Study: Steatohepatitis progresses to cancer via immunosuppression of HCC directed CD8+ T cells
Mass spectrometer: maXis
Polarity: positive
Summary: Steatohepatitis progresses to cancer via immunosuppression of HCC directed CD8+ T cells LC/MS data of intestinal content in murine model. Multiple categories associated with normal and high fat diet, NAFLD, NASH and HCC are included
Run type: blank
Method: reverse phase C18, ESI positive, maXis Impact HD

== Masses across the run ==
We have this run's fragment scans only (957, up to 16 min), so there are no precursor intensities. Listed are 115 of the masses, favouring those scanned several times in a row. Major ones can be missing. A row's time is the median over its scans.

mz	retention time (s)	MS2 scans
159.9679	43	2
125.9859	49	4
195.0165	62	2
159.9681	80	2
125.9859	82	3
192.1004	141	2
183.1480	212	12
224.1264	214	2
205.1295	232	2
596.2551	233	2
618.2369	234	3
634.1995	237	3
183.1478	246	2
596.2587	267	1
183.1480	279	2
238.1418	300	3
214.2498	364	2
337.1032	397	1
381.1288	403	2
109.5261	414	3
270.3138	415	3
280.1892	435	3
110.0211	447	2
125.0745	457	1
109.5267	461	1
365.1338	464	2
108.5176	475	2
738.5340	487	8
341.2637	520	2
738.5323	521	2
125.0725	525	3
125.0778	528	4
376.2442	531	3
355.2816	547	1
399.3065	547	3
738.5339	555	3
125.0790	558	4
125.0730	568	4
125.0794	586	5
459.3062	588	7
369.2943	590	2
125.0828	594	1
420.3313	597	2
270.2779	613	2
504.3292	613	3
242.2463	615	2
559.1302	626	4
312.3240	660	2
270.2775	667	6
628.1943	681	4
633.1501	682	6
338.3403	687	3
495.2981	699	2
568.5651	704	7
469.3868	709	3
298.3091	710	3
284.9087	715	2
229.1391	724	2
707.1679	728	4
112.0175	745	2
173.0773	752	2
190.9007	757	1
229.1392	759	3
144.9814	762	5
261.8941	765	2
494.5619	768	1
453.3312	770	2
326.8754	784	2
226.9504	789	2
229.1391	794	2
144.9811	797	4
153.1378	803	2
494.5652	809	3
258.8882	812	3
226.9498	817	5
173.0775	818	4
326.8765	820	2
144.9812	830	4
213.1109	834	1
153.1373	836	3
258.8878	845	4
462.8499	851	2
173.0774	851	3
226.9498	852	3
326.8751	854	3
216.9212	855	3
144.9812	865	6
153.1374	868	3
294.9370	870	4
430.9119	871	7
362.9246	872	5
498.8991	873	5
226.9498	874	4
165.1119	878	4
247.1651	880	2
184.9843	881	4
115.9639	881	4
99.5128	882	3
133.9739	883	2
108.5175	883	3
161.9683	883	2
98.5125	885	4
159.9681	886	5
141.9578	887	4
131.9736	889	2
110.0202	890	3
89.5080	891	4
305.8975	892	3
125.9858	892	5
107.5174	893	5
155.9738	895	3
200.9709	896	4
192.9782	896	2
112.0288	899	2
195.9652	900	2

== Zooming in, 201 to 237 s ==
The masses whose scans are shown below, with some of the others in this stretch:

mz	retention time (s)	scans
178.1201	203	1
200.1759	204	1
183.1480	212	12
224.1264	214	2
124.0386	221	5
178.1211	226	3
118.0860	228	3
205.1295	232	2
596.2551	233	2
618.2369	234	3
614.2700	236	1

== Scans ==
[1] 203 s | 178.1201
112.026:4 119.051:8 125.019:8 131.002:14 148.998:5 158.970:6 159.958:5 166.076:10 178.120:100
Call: Best ion formula, uncertain: C9H17NNaO+. May be an in-source fragment.

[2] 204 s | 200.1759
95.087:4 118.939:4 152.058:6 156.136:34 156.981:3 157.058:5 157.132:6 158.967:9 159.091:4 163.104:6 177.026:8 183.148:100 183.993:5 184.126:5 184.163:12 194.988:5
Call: Best ion formula, uncertain: C10H22N3O+. Confidence 0.64.
Assigned peaks:
183.148: C10H19N2O+ (NH3 lost)
157.132: C8H17N2O+ (C2H5N lost)

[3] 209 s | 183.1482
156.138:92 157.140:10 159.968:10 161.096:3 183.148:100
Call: Ion C10H19N2O+, likely [M+H]+ of C10H18N2O; structure open. A better scan would help confirm this. Confidence 0.86.
Assigned peaks:
183.148: C10H19N2O+ (precursor)
156.138: C9H18NO+ (HCN lost)

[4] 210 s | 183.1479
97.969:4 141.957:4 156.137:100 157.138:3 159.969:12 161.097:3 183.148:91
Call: Ion C10H19N2O+, likely [M+H]+ of C10H18N2O; structure open. A better scan would help confirm this. Confidence 0.86.
Assigned peaks:
183.148: C10H19N2O+ (precursor)
156.137: C9H18NO+ (HCN lost)

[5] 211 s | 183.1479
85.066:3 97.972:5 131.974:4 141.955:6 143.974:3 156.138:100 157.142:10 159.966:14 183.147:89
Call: Ion C10H19N2O+, likely [M+H]+ of C10H18N2O; structure open. A better scan would help confirm this. Confidence 0.86.
Assigned peaks:
183.147: C10H19N2O+ (precursor)
156.138: C9H18NO+ (HCN lost)

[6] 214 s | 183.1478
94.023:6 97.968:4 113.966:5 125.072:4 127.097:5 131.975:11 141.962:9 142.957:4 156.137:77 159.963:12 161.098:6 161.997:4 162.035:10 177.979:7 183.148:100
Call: Ion C10H19N2O+, likely [M+H]+ of C10H18N2O; structure open. A better scan would help confirm this. Confidence 0.86.
Assigned peaks:
183.148: C10H19N2O+ (precursor)
156.137: C9H18NO+ (HCN lost)
125.072: C6H9N2O+ (C4H10 lost)

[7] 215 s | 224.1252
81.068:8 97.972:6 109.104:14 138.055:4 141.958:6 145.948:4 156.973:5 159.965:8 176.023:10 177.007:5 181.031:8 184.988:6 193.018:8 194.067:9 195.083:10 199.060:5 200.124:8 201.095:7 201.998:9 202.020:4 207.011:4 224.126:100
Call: Composition C10H19NNaO3+; not identified further. This ion alone may not settle the call.

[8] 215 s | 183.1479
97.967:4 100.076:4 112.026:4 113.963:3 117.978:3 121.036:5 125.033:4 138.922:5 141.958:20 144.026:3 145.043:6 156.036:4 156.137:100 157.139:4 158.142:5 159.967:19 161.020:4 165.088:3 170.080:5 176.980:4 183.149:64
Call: Ion C10H19N2O+, likely [M+H]+ of C10H18N2O; structure open. A better scan would help confirm this. Confidence 0.86.
Assigned peaks:
183.149: C10H19N2O+ (precursor)
156.137: C9H18NO+ (HCN lost)
100.076: C5H10NO+ (C5H9N lost)

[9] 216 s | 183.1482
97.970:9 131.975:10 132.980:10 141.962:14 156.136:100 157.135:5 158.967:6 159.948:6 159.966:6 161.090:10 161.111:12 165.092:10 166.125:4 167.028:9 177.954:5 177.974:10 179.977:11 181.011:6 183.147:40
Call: Composition C10H19N2O+; not identified further. A better scan would help confirm this. Some main peaks are unassigned, so the spectrum may be mixed.

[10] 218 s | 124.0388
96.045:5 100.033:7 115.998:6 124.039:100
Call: Best ion formula, uncertain: C6H6NO2+.

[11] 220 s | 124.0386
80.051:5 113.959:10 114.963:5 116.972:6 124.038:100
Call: Best ion formula, uncertain: C6H6NO2+.

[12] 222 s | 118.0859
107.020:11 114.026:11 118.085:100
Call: Best ion formula, uncertain: C5H12NO2+. A better scan would help confirm this.

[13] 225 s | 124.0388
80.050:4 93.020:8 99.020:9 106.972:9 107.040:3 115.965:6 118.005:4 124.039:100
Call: Best ion formula, uncertain: C6H6NO2+.

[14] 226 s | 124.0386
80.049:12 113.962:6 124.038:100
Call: Likely nicotinic acid, O=C(O)c1cccnc1 or a close isomer (C6H5NO2, [M+H]+). Confidence 0.70. Class: Pyridines and derivatives.
Structure candidates for C6H5NO2 [M+H]+, most likely first:
nicotinic acid, O=C(O)c1cccnc1, p=0.40
Isonicotinic acid, O=C(O)c1ccncc1, p=0.08
other, p=0.52
Assigned peaks:
124.038: C6H6NO2+ (precursor)
80.049: C5H6N+ (CO2 lost)

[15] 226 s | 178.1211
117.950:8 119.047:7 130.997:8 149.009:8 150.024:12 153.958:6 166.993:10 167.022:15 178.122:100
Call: Best ion formula, uncertain: C11H16NO+. A better scan would help confirm this.

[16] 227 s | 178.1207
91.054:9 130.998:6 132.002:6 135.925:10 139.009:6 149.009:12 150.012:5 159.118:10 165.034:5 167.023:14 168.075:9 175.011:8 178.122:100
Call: Best ion formula, uncertain: C11H16NO+. A better scan would help confirm this.

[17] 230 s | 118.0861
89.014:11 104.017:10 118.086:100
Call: Best ion formula, uncertain: C5H12NO2+. A better scan would help confirm this.

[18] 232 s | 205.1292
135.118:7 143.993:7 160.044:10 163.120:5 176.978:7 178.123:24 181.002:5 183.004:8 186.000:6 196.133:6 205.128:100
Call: Neutral losses: C2H2O to 163.120.

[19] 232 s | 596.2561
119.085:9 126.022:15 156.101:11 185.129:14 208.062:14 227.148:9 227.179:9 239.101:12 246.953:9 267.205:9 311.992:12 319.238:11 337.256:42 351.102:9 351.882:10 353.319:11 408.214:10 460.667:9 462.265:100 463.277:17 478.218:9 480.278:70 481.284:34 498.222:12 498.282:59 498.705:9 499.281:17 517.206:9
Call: Best ion formula, uncertain: C26H46NO10S2+. Confidence 0.82. Class: Steroids and steroid derivatives.
Structure candidates for C26H45NO10S2 [M+H]+, most likely first:
3-Sulfocholyltaurine, CC(CCC(=O)NCCS(=O)(=O)O)C1CCC2C3C(O)CC4CC(OS(=O)(=O)O)CCC4(C)C3CC(O)C12C, p=0.14
CC(CCC(=O)NCCS(=O)(=O)O)C1CCC2C3C(OS(=O)(=O)O)CC4CC(O)CCC4(C)C3CC(O)C12C, p=0.09
CC(CCC(=O)NCCS(=O)(=O)O)C1CCC2C3C(OS(=O)(=O)O)C(O)C4CC(O)CCC4(C)C3CCC12C, p=0.03
other, p=0.74
Assigned peaks:
517.206: C24H37O10S+
498.222: C21H40NO8S2+ (C5H6O2 lost)
478.218: C18H40NO9S2+ (C8H6O lost)
227.179: C17H23+
227.148: C13H23OS+
156.101: C8H14NO2+
126.022: C2H8NO3S+
119.085: C9H11+

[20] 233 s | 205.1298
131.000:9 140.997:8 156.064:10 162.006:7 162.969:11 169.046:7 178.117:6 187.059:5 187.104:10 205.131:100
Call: Best ion formula, uncertain: C10H18N2NaO+. This ion alone may not settle the call.

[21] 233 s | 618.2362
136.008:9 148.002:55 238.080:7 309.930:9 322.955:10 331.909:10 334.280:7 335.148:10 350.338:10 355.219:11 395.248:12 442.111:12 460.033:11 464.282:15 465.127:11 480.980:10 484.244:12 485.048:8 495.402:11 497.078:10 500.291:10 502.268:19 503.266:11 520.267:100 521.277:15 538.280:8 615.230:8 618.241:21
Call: Tentatively 3-Sulfocholyltaurine, CC(CCC(=O)NCCS(=O)(=O)O)C1CCC2C3C(O)CC4CC(OS(=O)(=O)O)CCC4(C)C3CC(O)C12C or a related isomer (C26H45NO10S2, [M+Na]+). Confidence 0.50. Class: Steroids and steroid derivatives. A better scan would help confirm this.
Structure candidates for C26H45NO10S2 [M+Na]+, most likely first:
3-Sulfocholyltaurine, CC(CCC(=O)NCCS(=O)(=O)O)C1CCC2C3C(O)CC4CC(OS(=O)(=O)O)CCC4(C)C3CC(O)C12C, p=0.12
CC(CCC(=O)NCCS(=O)(=O)O)C1CCC2C3C(OS(=O)(=O)O)CC4CC(O)CCC4(C)C3CC(O)C12C, p=0.08
other, p=0.80
Assigned peaks:
618.241: C26H45NNaO10S2+ (precursor)
538.280: C26H45NNaO7S+ (SO3 lost)
520.267: C26H43NNaO6S+ (H2O4S lost)
484.244: C21H42NO7S2+ (C5H3NaO3 lost)
442.111: C17H25NNaO9S+ (C9H20OS lost)
334.280: C18H40NO2S+

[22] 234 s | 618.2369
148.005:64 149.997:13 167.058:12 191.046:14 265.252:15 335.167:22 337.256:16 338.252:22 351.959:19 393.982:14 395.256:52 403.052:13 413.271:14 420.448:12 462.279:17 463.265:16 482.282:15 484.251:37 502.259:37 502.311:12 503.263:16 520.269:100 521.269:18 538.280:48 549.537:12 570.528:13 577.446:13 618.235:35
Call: Tentatively 3-Sulfocholyltaurine, CC(CCC(=O)NCCS(=O)(=O)O)C1CCC2C3C(O)CC4CC(OS(=O)(=O)O)CCC4(C)C3CC(O)C12C or a related isomer (C26H45NO10S2, [M+Na]+). Confidence 0.51. Class: Steroids and steroid derivatives.
Structure candidates for C26H45NO10S2 [M+Na]+, most likely first:
3-Sulfocholyltaurine, CC(CCC(=O)NCCS(=O)(=O)O)C1CCC2C3C(O)CC4CC(OS(=O)(=O)O)CCC4(C)C3CC(O)C12C, p=0.26
CC(CCC(=O)NCCS(=O)(=O)O)C1CCC2C3C(OS(=O)(=O)O)CC4CC(O)CCC4(C)C3CC(O)C12C, p=0.08
CC(CCC(=O)NCCS(=O)(=O)O)C1CCC2C3C(OS(=O)(=O)O)C(O)C4CC(O)CCC4(C)C3CCC12C, p=0.03
other, p=0.63
Assigned peaks:
618.235: C26H45NNaO10S2+ (precursor)
538.280: C26H45NNaO7S+ (SO3 lost)
520.269: C26H43NNaO6S+ (H2O4S lost)
482.282: C22H44NO8S+ (C4HNaO2S lost)
403.052: C14H20NaO8S2+
149.997: C5H5NNaOS+

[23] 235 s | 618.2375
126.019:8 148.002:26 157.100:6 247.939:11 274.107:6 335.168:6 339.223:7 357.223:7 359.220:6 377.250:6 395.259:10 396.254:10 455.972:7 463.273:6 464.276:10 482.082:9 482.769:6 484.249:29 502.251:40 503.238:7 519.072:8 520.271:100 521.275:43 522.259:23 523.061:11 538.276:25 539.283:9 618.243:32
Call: Tentatively 3-Sulfocholyltaurine, CC(CCC(=O)NCCS(=O)(=O)O)C1CCC2C3C(O)CC4CC(OS(=O)(=O)O)CCC4(C)C3CC(O)C12C or a related isomer (C26H45NO10S2, [M+Na]+). Confidence 0.51. Class: Steroids and steroid derivatives.
Structure candidates for C26H45NO10S2 [M+Na]+, most likely first:
3-Sulfocholyltaurine, CC(CCC(=O)NCCS(=O)(=O)O)C1CCC2C3C(O)CC4CC(OS(=O)(=O)O)CCC4(C)C3CC(O)C12C, p=0.15
CC(CCC(=O)NCCS(=O)(=O)O)C1CCC2C3C(OS(=O)(=O)O)CC4CC(O)CCC4(C)C3CC(O)C12C, p=0.10
other, p=0.75
Assigned peaks:
618.243: C26H45NNaO10S2+ (precursor)
539.283: C26H44NaO10+ (HNS2 lost)
522.259: C24H44NO7S2+ (C2HNaO3 lost)
520.271: C26H43NNaO6S+ (H2O4S lost)
503.238: C21H43O9S2+ (C5H2NNaO lost)
126.019: C5H4NO3+

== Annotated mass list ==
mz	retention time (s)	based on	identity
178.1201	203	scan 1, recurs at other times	tentatively C9H17NNaO+ (perhaps background, or a peak's tail)
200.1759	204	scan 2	tentatively C10H22N3O+
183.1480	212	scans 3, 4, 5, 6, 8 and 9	probably C10H18N2O [M+H]+
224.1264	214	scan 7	probably C10H19NNaO3+
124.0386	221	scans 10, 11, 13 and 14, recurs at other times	likely nicotinic acid or an isomer, C6H5NO2 [M+H]+ (perhaps background, or a peak's tail)
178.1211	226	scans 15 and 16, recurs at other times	tentatively C11H16NO+ (perhaps background, or a peak's tail)
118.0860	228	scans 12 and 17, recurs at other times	tentatively C5H12NO2+ (perhaps background, or a peak's tail)
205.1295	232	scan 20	tentatively C10H18N2NaO+
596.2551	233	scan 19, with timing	probably [M+H]+ of the molecule that gives 618.2369 (tentatively 3-Sulfocholyltaurine or an isomer)
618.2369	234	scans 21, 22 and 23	tentatively 3-Sulfocholyltaurine or an isomer, C26H45NO10S2 [M+Na]+
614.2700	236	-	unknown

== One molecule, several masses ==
- At 234 s, 2 masses probably come from one molecule, tentatively 3-Sulfocholyltaurine or an isomer (C26H45NO10S2): 618.2369 [M+Na]+ and 596.2551 [M+H]+.